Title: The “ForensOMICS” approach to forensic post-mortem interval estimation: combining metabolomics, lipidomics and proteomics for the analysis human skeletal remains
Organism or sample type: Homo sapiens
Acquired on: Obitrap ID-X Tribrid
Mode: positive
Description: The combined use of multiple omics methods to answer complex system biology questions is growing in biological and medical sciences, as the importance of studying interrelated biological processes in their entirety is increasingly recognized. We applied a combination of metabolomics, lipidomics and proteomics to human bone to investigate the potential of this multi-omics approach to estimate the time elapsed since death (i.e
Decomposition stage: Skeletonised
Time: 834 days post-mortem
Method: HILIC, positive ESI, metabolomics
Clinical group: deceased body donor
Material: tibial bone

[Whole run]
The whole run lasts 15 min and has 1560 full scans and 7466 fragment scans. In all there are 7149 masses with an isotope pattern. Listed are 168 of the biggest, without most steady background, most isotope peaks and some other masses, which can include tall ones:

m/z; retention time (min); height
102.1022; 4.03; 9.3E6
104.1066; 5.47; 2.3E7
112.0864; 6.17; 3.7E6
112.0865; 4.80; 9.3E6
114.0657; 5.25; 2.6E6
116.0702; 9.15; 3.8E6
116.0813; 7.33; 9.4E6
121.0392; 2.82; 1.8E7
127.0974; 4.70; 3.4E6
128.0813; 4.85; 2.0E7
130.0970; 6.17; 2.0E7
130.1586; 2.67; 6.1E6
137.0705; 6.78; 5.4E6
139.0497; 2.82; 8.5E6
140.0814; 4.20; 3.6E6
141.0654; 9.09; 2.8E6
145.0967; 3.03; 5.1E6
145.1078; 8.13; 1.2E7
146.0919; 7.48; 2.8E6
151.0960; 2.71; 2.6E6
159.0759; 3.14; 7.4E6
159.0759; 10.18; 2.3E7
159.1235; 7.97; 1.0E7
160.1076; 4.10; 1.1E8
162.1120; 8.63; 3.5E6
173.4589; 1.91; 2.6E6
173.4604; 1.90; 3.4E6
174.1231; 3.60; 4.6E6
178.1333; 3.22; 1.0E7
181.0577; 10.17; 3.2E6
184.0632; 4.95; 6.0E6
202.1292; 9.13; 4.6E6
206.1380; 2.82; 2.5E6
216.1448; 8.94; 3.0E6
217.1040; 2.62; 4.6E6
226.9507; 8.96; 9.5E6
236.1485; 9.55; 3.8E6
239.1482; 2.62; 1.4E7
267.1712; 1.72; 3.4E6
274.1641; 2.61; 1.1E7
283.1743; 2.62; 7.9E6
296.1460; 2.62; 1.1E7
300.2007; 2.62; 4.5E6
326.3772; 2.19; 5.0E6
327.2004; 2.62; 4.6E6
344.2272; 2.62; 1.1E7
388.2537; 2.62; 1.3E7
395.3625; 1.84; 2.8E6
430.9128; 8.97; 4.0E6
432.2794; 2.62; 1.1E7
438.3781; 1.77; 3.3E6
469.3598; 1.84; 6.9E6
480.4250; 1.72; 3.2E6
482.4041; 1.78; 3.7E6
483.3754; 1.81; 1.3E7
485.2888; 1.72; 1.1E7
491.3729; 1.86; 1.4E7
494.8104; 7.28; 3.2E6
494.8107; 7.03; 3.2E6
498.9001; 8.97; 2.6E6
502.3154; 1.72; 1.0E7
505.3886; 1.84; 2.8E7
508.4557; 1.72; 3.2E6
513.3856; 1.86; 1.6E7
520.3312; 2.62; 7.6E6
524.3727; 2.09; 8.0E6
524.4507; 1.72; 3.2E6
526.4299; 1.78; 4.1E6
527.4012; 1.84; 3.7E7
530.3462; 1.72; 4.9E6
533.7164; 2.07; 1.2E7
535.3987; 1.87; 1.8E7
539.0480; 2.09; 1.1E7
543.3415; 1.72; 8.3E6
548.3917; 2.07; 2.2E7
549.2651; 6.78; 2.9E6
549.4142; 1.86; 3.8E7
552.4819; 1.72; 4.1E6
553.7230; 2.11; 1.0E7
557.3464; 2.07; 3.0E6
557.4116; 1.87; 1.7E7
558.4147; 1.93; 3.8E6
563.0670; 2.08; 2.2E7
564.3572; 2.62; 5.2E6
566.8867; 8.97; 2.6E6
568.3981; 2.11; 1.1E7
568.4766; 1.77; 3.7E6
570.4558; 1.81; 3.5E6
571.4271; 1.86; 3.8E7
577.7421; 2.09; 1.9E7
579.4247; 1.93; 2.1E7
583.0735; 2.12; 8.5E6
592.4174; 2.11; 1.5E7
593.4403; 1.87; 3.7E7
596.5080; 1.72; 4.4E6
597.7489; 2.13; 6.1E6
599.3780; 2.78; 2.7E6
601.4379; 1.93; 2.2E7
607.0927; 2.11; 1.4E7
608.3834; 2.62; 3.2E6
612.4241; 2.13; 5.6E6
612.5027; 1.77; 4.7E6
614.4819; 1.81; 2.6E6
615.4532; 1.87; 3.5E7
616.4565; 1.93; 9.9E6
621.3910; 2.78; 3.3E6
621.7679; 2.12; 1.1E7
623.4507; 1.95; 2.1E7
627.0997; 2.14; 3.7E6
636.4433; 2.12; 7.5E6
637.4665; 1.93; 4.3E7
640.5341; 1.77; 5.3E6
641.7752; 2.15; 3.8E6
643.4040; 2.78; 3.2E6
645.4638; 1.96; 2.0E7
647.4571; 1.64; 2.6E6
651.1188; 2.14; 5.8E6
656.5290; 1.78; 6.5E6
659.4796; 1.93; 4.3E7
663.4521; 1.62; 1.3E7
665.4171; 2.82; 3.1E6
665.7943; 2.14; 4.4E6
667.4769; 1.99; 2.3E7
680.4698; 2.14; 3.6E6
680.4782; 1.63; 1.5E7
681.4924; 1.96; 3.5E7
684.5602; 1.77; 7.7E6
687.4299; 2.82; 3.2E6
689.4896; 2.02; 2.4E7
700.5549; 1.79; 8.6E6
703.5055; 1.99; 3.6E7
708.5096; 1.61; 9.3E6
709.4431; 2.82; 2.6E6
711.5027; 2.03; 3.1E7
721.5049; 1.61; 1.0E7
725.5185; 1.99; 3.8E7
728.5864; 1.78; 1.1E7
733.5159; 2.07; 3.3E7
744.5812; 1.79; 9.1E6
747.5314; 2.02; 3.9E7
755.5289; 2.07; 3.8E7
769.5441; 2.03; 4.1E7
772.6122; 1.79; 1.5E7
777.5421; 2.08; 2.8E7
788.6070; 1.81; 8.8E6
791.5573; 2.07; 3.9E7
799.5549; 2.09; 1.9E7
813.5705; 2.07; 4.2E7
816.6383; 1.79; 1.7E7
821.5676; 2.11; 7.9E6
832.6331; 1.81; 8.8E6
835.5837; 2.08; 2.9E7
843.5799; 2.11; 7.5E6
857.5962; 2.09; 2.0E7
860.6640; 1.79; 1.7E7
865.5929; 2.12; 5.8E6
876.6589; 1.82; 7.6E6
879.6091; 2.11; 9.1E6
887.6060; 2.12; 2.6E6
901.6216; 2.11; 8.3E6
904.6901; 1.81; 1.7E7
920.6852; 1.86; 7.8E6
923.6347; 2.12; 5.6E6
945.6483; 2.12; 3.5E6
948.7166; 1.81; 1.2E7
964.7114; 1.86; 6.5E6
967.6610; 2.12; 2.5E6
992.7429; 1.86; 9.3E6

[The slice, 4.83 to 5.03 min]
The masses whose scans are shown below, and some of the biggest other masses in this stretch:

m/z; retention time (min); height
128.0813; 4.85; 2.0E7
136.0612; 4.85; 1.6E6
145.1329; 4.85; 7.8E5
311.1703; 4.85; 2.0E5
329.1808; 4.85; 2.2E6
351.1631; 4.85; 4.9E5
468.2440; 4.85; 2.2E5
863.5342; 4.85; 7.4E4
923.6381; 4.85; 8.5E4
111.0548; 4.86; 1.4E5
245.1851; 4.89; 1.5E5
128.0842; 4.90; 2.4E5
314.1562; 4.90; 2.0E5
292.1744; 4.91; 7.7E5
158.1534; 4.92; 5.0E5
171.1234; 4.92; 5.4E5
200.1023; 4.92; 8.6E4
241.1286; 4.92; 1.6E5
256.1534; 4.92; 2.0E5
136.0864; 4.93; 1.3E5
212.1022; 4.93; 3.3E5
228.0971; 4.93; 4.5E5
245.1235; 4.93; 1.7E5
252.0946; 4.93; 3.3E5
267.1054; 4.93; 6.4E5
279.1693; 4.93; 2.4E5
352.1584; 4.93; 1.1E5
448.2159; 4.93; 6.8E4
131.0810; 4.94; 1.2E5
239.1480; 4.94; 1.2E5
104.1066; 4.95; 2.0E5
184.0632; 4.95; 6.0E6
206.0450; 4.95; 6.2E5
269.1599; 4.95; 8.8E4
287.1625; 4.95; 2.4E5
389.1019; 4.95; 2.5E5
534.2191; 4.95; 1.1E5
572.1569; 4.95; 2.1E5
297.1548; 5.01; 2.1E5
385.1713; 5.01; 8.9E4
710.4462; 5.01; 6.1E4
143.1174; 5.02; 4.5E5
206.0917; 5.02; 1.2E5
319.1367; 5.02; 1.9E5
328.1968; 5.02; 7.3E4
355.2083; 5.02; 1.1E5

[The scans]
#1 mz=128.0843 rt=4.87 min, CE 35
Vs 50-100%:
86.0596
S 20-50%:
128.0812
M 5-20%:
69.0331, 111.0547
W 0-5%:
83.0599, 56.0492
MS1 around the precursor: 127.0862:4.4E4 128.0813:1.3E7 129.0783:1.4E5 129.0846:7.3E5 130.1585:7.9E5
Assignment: Likely formula C5H9N3O ([M+H]+, ion C5H10N3O+). (p = 0.90).
Chance of each structure for C5H11N3O2 [M+H-H2O]+: 4-guanidinobutanoic acid, NC(N)=NCCCC(=O)O: 0.11; something else: 0.89
Fragment ions: 69.0331: C4H5O+; 86.0596: C4H8NO+; 111.0547: C5H7N2O+; 128.0812: precursor

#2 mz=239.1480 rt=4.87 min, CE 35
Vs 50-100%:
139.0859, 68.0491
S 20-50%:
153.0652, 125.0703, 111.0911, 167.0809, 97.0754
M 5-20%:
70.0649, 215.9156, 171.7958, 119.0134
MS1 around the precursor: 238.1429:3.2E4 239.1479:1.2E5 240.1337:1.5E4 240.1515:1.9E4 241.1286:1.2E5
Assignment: No confident formula. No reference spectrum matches.

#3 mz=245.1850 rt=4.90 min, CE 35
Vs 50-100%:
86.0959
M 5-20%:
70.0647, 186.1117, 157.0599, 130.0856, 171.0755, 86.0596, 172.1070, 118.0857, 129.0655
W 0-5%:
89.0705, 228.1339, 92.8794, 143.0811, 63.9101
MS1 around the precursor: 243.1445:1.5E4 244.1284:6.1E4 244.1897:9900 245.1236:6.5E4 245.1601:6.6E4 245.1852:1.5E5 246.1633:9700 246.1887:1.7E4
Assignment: Tentative composition C12H25N2O3+. (p = 0.73).
Fragment ions: 70.0647: C4H8N+; 86.0596: C4H8NO+; 86.0959: C5H12N+; 89.0705: C3H9N2O+; 118.0857: C5H12NO2+; 129.0655: C5H9N2O2+; 130.0856: C6H12NO2+; 186.1117: C9H16NO3+

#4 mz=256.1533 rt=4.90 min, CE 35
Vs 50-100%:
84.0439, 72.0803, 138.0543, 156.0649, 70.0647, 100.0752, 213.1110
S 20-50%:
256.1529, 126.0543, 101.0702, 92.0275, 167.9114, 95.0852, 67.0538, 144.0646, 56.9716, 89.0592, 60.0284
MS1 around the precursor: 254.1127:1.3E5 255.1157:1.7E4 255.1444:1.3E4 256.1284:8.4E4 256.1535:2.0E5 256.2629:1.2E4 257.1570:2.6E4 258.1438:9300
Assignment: Tentative composition C13H22NO4+. (p = 0.81).
Fragment ions: 67.0538: C5H7+; 70.0647: C4H8N+; 72.0803: C4H10N+; 84.0439: C4H6NO+; 89.0592: C4H9O2+; 95.0852: C7H11+; 100.0752: C5H10NO+; 126.0543: C6H8NO2+; 138.0543: C7H8NO2+; 144.0646: C6H10NO3+; 156.0649: C7H10NO3+; 213.1110: C11H17O4+; 256.1529: precursor

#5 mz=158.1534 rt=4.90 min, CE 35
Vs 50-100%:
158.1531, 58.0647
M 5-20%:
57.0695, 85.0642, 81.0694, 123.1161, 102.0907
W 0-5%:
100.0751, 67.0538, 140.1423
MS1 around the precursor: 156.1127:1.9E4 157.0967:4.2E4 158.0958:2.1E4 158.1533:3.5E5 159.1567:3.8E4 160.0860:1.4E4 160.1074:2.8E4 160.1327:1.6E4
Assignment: Likely 2,2,6,6-Tetramethyl-4-piperidinol, CC1(C)CC(O)CC(C)(C)N1 (C9H19NO, [M+H]+). (p = 0.76).
Chance of each structure for C9H19NO [M+H]+: 2,2,6,6-Tetramethyl-4-piperidinol, CC1(C)CC(O)CC(C)(C)N1: 0.76; something else: 0.24
Fragment ions: 57.0695: C4H9+; 58.0647: C3H8N+; 81.0694: C6H9+; 85.0642: C5H9O+; 102.0907: C5H12NO+; 123.1161: C9H15+; 158.1531: precursor

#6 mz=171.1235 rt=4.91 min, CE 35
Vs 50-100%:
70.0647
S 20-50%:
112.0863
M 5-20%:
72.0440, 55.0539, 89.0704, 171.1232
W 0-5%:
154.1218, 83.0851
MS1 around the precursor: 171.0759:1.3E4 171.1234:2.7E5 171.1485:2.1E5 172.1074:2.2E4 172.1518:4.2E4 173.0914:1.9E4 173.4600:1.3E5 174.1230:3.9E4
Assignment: Likely formula C7H14N4O ([M+H]+, ion C7H15N4O+). (p = 0.76).
Chance of each structure for C7H14N4O [M+H]+: CC(=O)NC1CCCN1C(=N)N (in silico): 0.14; CC(=O)NCCC1CN=C(N)N1: 0.06; CNC(=O)C1CCCN1C(=N)N (in silico): 0.03; N=C(N)N1CCCC1CC(N)=O (in silico): 0.03; something else: 0.74
Fragment ions: 55.0539: C4H7+; 70.0647: C4H8N+; 72.0440: C3H6NO+; 89.0704: C3H9N2O+; 112.0863: C5H10N3+; 171.1232: precursor

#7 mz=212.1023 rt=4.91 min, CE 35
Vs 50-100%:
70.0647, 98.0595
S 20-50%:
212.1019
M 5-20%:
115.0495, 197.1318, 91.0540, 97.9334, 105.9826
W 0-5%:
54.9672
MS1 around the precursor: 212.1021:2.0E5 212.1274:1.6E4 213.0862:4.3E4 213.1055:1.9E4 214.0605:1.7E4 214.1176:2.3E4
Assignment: Composition C9H14N3O3+; not identified further. (p = 1.00).
Fragment ions: 70.0647: C4H8N+; 91.0540: C7H7+; 98.0595: C5H8NO+; 115.0495: C4H7N2O2+; 212.1019: precursor

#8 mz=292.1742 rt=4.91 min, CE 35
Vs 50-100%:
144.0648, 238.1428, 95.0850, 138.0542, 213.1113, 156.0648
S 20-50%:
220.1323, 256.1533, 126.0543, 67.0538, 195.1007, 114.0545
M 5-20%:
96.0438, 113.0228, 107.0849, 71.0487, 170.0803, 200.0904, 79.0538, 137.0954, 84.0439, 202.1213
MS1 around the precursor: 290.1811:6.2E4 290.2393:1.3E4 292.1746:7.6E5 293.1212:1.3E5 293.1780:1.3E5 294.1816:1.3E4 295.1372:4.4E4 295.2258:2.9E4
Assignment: Likely formula C13H25NO6 ([M+H]+, ion C13H26NO6+). (p = 0.82). Class: Organooxygen compounds.
Fragment ions: 67.0538: C5H7+; 71.0487: C4H7O+; 79.0538: C6H7+; 84.0439: C4H6NO+; 95.0850: C7H11+; 96.0438: C5H6NO+; 107.0849: C8H11+; 113.0228: C5H5O3+; 114.0545: C5H8NO2+; 126.0543: C6H8NO2+; 137.0954: C9H13O+; 138.0542: C7H8NO2+; 144.0648: C6H10NO3+; 156.0648: C7H10NO3+; 195.1007: C11H15O3+; 202.1213: C13H16NO+; 213.1113: C11H17O4+; 220.1323: C13H18NO2+; 238.1428: C13H20NO3+; 256.1533: C13H22NO4+

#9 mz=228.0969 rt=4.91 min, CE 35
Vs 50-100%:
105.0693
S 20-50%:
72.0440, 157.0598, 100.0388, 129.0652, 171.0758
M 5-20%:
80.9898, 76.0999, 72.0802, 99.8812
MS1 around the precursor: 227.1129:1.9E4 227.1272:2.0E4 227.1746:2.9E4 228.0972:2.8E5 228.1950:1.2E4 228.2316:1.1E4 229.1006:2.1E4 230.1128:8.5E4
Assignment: Tentative composition C9H14N3O4+. (p = 0.71).
Fragment ions: 72.0440: C3H6NO+; 72.0802: C4H10N+; 100.0388: C4H6NO2+; 105.0693: C8H9+; 129.0652: C5H9N2O2+; 157.0598: C6H9N2O3+; 171.0758: C7H11N2O3+

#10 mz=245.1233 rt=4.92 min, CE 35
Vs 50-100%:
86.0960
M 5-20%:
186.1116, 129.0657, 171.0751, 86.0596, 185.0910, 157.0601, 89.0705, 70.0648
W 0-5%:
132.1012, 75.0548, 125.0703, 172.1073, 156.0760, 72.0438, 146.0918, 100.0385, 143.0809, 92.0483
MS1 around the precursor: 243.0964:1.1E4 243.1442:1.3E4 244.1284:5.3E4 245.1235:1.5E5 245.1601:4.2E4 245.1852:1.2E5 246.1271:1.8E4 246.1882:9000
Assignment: Likely formula C9H16N4O4 ([M+H]+, ion C9H17N4O4+). (p = 0.86) The spectrum may be mixed.
Fragment ions: 70.0648: C4H8N+; 75.0548: C2H7N2O+; 86.0596: C4H8NO+; 86.0960: C5H12N+; 89.0705: C3H9N2O+; 125.0703: C6H9N2O+; 129.0657: C5H9N2O2+; 132.1012: C6H14NO2+; 157.0601: C6H9N2O3+; 171.0751: C7H11N2O3+; 172.1073: C7H14N3O2+; 185.0910: C8H13N2O3+

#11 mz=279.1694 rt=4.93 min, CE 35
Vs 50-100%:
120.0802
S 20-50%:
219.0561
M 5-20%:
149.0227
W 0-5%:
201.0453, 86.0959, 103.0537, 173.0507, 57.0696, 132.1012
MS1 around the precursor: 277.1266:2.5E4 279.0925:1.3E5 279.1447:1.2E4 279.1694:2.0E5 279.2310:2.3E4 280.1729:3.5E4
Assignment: Tentative composition C15H23N2O3+. (p = 0.66).
Fragment ions: 120.0802: C8H10N+; 149.0227: C8H5O3+

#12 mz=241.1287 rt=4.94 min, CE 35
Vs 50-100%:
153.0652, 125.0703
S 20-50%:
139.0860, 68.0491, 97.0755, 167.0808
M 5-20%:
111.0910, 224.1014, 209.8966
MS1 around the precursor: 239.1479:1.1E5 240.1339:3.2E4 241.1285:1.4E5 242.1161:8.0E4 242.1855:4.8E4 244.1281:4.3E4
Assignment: Likely formula C10H16N4O3 ([M+H]+, ion C10H17N4O3+). (p = 0.73). Class: Carboxylic acids and derivatives.
Fragment ions: 68.0491: C4H6N+; 97.0755: C5H9N2+; 111.0910: C6H11N2+; 125.0703: C6H9N2O+; 139.0860: C7H11N2O+; 153.0652: C7H9N2O2+; 167.0808: C8H11N2O2+; 224.1014: C10H14N3O3+

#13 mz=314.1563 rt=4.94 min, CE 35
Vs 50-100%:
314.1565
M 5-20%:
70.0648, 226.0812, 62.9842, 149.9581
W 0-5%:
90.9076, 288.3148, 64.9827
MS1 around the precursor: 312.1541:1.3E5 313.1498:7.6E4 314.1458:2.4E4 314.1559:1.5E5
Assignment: Elutes with scan 8, and together they fit one molecule, C13H25NO6, as [M+H]+ there and [M+Na]+ here. That would make the ion C13H25NNaO6+.

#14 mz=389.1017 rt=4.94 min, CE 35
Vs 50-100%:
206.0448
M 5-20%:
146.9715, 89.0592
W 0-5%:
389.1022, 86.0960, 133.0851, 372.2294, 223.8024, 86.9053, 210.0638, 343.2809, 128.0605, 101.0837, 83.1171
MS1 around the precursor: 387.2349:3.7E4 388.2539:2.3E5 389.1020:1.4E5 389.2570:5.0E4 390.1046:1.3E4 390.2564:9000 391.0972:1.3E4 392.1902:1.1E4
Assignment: Likely choline sulfate, C[N+](C)(C)CCOS(=O)(=O)[O-] (C5H13NO4S, [2M+Na]+). (p = 0.74). Class: Organic sulfuric acids and derivatives. Another ion of the same compound would help confirm this.
Fragment ions: 86.0960: C5H12N+; 89.0592: C4H9O2+; 206.0448: C5H13NNaO4S+; 389.1022: precursor

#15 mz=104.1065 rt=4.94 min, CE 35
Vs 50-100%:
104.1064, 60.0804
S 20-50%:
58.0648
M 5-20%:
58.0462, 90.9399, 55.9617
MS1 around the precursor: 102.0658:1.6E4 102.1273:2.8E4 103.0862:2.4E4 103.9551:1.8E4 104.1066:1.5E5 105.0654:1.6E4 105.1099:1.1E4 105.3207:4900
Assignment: Composition C5H14NO+; not identified further. Possibly formed in the source. (p = 1.00).
Fragment ions: 58.0648: C3H8N+; 60.0804: C3H10N+; 104.1064: precursor

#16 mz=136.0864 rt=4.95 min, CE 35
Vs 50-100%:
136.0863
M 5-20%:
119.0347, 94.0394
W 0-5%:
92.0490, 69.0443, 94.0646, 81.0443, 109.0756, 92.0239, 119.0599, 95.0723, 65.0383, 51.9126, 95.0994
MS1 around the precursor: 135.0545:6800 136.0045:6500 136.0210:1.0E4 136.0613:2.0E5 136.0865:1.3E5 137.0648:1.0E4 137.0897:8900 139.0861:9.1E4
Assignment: Likely formula C7H9N3 ([M+H]+, ion C7H10N3+). (p = 0.96) The spectrum may be mixed.
Chance of each structure for C7H9N3 [M+H]+: 4-aminobenzenecarboximidamide, N=C(N)c1ccc(N)cc1: 0.24; 2-phenylguanidine, NC(N)=Nc1ccccc1: 0.04; 3-aminobenzenecarboximidamide, N=C(N)c1cccc(N)c1: 0.03; something else: 0.69
Fragment ions: 65.0383: C5H5+; 69.0443: C3H5N2+; 81.0443: C4H5N2+; 92.0239: C4H2N3+; 92.0490: C6H6N+; 94.0394: C4H4N3+; 94.0646: C6H8N+; 109.0756: C6H9N2+; 119.0599: C7H7N2+; 136.0863: precursor

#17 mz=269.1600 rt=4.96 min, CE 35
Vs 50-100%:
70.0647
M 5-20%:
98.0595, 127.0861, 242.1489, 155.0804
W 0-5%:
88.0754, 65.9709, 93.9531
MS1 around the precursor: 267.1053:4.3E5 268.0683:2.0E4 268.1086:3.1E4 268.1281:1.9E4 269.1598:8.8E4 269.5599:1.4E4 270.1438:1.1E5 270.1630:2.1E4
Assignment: Likely formula C12H20N4O3 ([M+H]+, ion C12H21N4O3+). (p = 0.82).
Chance of each structure for C12H20N4O3 [M+H]+: NCC(=O)N1CCCC1C(=O)N1CCCC1C(N)=O: 0.50; something else: 0.50
Fragment ions: 70.0647: C4H8N+; 88.0754: C4H10NO+; 98.0595: C5H8NO+; 127.0861: C6H11N2O+; 155.0804: C7H11N2O2+; 242.1489: C11H20N3O3+

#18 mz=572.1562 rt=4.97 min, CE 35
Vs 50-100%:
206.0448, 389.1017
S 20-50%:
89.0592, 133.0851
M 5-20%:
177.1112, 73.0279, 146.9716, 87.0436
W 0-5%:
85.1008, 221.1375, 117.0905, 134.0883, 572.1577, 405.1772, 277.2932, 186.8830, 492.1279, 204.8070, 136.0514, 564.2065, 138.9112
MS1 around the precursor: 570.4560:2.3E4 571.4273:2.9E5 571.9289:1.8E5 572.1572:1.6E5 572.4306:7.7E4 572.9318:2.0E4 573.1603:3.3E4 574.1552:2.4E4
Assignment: No confident formula. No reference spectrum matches. The spectrum may be mixed.

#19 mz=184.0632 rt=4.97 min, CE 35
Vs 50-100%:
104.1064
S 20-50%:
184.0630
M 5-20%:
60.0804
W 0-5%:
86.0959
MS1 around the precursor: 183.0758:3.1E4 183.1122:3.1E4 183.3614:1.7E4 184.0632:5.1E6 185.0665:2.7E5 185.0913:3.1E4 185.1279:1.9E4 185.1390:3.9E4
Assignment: Elutes with scan 14, and the two masses fit one molecule, C5H13NO4S, as [2M+Na]+ there and [M+H]+ here. Likely choline sulfate, C[N+](C)(C)CCOS(=O)(=O)[O-] (C5H13NO4S, [M+H]+). (p = 0.82). Class: Organic sulfuric acids and derivatives.
Chance of each structure for C5H13NO4S [M+H]+: choline sulfate, C[N+](C)(C)CCOS(=O)(=O)[O-]: 0.82; something else: 0.18
Fragment ions: 60.0804: C3H10N+ protonated trimethylamine; 86.0959: C5H12N+; 104.1064: C5H14NO+ choline; 184.0630: precursor

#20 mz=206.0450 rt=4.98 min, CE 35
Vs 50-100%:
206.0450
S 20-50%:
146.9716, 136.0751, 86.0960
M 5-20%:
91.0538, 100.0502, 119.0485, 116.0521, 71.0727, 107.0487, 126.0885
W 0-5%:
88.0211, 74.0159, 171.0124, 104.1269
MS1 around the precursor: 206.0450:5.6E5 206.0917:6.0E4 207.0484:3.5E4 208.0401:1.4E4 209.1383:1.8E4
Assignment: Appears at about the same time as scan 14, and together they fit one molecule, C5H13NO4S, as [2M+Na]+ there and [M+Na]+ here. Likely choline sulfate, C[N+](C)(C)CCOS(=O)(=O)[O-] (C5H13NO4S, [M+Na]+). This scan alone may not settle the call. (p = 0.75).
Chance of each structure for C5H13NO4S [M+Na]+: choline sulfate, C[N+](C)(C)CCOS(=O)(=O)[O-]: 0.75; something else: 0.25
Fragment ions: 86.0960: C5H12N+; 88.0211: C3H6NS+; 126.0885: C5H13NNaO+ (*OCC[N+](C)(C)C); 146.9716: C2H4NaO4S+; 206.0450: precursor

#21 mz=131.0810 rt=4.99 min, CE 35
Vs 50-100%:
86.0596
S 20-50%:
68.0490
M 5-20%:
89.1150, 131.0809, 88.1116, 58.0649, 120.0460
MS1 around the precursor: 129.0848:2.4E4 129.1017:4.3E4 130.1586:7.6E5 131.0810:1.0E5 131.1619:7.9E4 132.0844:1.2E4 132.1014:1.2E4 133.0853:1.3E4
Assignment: Likely formula C5H10N2O2 ([M+H]+, ion C5H11N2O2+). (p = 0.98).
Chance of each structure for C5H10N2O2 [M+H]+: 4-hydroxypyrrolidine-2-carboxamide, NC(=O)C1CC(O)CN1: 0.28; N-(3-hydroxypyrrolidin-2-yl)formamide, O=CNC1NCCC1O: 0.03; something else: 0.69
Fragment ions: 58.0649: C3H8N+; 68.0490: C4H6N+; 86.0596: C4H8NO+; 131.0809: precursor

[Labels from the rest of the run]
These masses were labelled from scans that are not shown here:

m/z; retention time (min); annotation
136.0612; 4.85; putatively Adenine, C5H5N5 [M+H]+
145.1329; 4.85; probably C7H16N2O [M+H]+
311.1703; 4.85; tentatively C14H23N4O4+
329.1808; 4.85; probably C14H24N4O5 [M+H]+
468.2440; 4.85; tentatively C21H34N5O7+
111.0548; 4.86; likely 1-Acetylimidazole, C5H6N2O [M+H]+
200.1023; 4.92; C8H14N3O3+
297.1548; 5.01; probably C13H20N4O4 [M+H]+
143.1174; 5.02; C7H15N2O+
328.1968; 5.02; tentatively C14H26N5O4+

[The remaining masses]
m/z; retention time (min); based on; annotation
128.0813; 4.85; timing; probably [M+NH4]+ of the molecule that gives 111.0548 (likely 1-Acetylimidazole)
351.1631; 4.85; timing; probably [M+Na]+ of the molecule that gives 329.1808 (C14H24N4O5)
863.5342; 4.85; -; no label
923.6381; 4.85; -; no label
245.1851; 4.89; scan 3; tentatively C12H25N2O3+
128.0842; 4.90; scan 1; probably C5H9N3O [M+H]+
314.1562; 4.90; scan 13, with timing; probably [M+Na]+ of the molecule that gives 292.1744 (C13H25NO6)
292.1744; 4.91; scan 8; probably C13H25NO6 [M+H]+
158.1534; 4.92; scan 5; likely 2,2,6,6-Tetramethyl-4-piperidinol, C9H19NO [M+H]+, usually a lab contaminant
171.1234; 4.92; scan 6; probably C7H14N4O [M+H]+
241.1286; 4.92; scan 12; probably C10H16N4O3 [M+H]+
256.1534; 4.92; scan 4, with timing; probably [M+H-2H2O]+ of the molecule that gives 292.1744 (C13H25NO6)
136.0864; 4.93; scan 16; probably C7H9N3 [M+H]+ (the spectrum may be mixed)
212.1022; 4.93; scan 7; C9H14N3O3+
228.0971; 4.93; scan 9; tentatively C9H14N3O4+
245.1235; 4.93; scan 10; probably C9H16N4O4 [M+H]+ (the spectrum may be mixed)
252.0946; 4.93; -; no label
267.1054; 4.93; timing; probably [M+Na]+ of the molecule that gives 245.1235 (C9H16N4O4)
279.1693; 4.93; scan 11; tentatively C15H23N2O3+
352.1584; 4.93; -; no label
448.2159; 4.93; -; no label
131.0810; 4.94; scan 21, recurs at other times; probably C5H10N2O2 [M+H]+ (perhaps background, or a peak's tail)
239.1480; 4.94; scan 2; no label
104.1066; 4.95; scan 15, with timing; C5H14NO+, probably an in-source fragment of the molecule that gives 184.0632 (likely choline sulfate)
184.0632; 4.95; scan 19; likely choline sulfate, C5H13NO4S [M+H]+
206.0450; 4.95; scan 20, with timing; probably [M+Na]+ of the molecule that gives 184.0632 (likely choline sulfate)
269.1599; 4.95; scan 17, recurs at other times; probably C12H20N4O3 [M+H]+ (perhaps background, or a peak's tail)
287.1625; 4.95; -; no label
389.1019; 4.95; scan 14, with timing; probably [2M+Na]+ of the molecule that gives 184.0632 (likely choline sulfate)
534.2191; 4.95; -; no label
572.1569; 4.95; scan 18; no label
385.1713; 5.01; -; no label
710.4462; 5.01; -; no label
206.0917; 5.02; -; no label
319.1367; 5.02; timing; probably [M+Na]+ of the molecule that gives 297.1548 (C13H20N4O4)
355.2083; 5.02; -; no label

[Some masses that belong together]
- At 4.85 min, 2 masses probably come from one molecule, C14H24N4O5: 329.1808 [M+H]+ and 351.1631 [M+Na]+.
- At 4.86 min, 2 masses probably come from one molecule, likely 1-Acetylimidazole (C5H6N2O): 111.0548 [M+H]+ and 128.0813 [M+NH4]+.
- At 4.91 min, 3 masses probably come from one molecule, C13H25NO6: 292.1744 [M+H]+, 314.1562 [M+Na]+ and 256.1534 [M+H-2H2O]+.
- At 4.93 min, 2 masses probably come from one molecule, C9H16N4O4: 245.1235 [M+H]+ and 267.1054 [M+Na]+.
- At 4.95 min, 4 masses probably come from one molecule, likely choline sulfate (C5H13NO4S): 184.0632 [M+H]+, 206.0450 [M+Na]+, 389.1019 [2M+Na]+ and 104.1066 fragment.
- At 5.01 min, 2 masses probably come from one molecule, C13H20N4O4: 297.1548 [M+H]+ and 319.1367 [M+Na]+.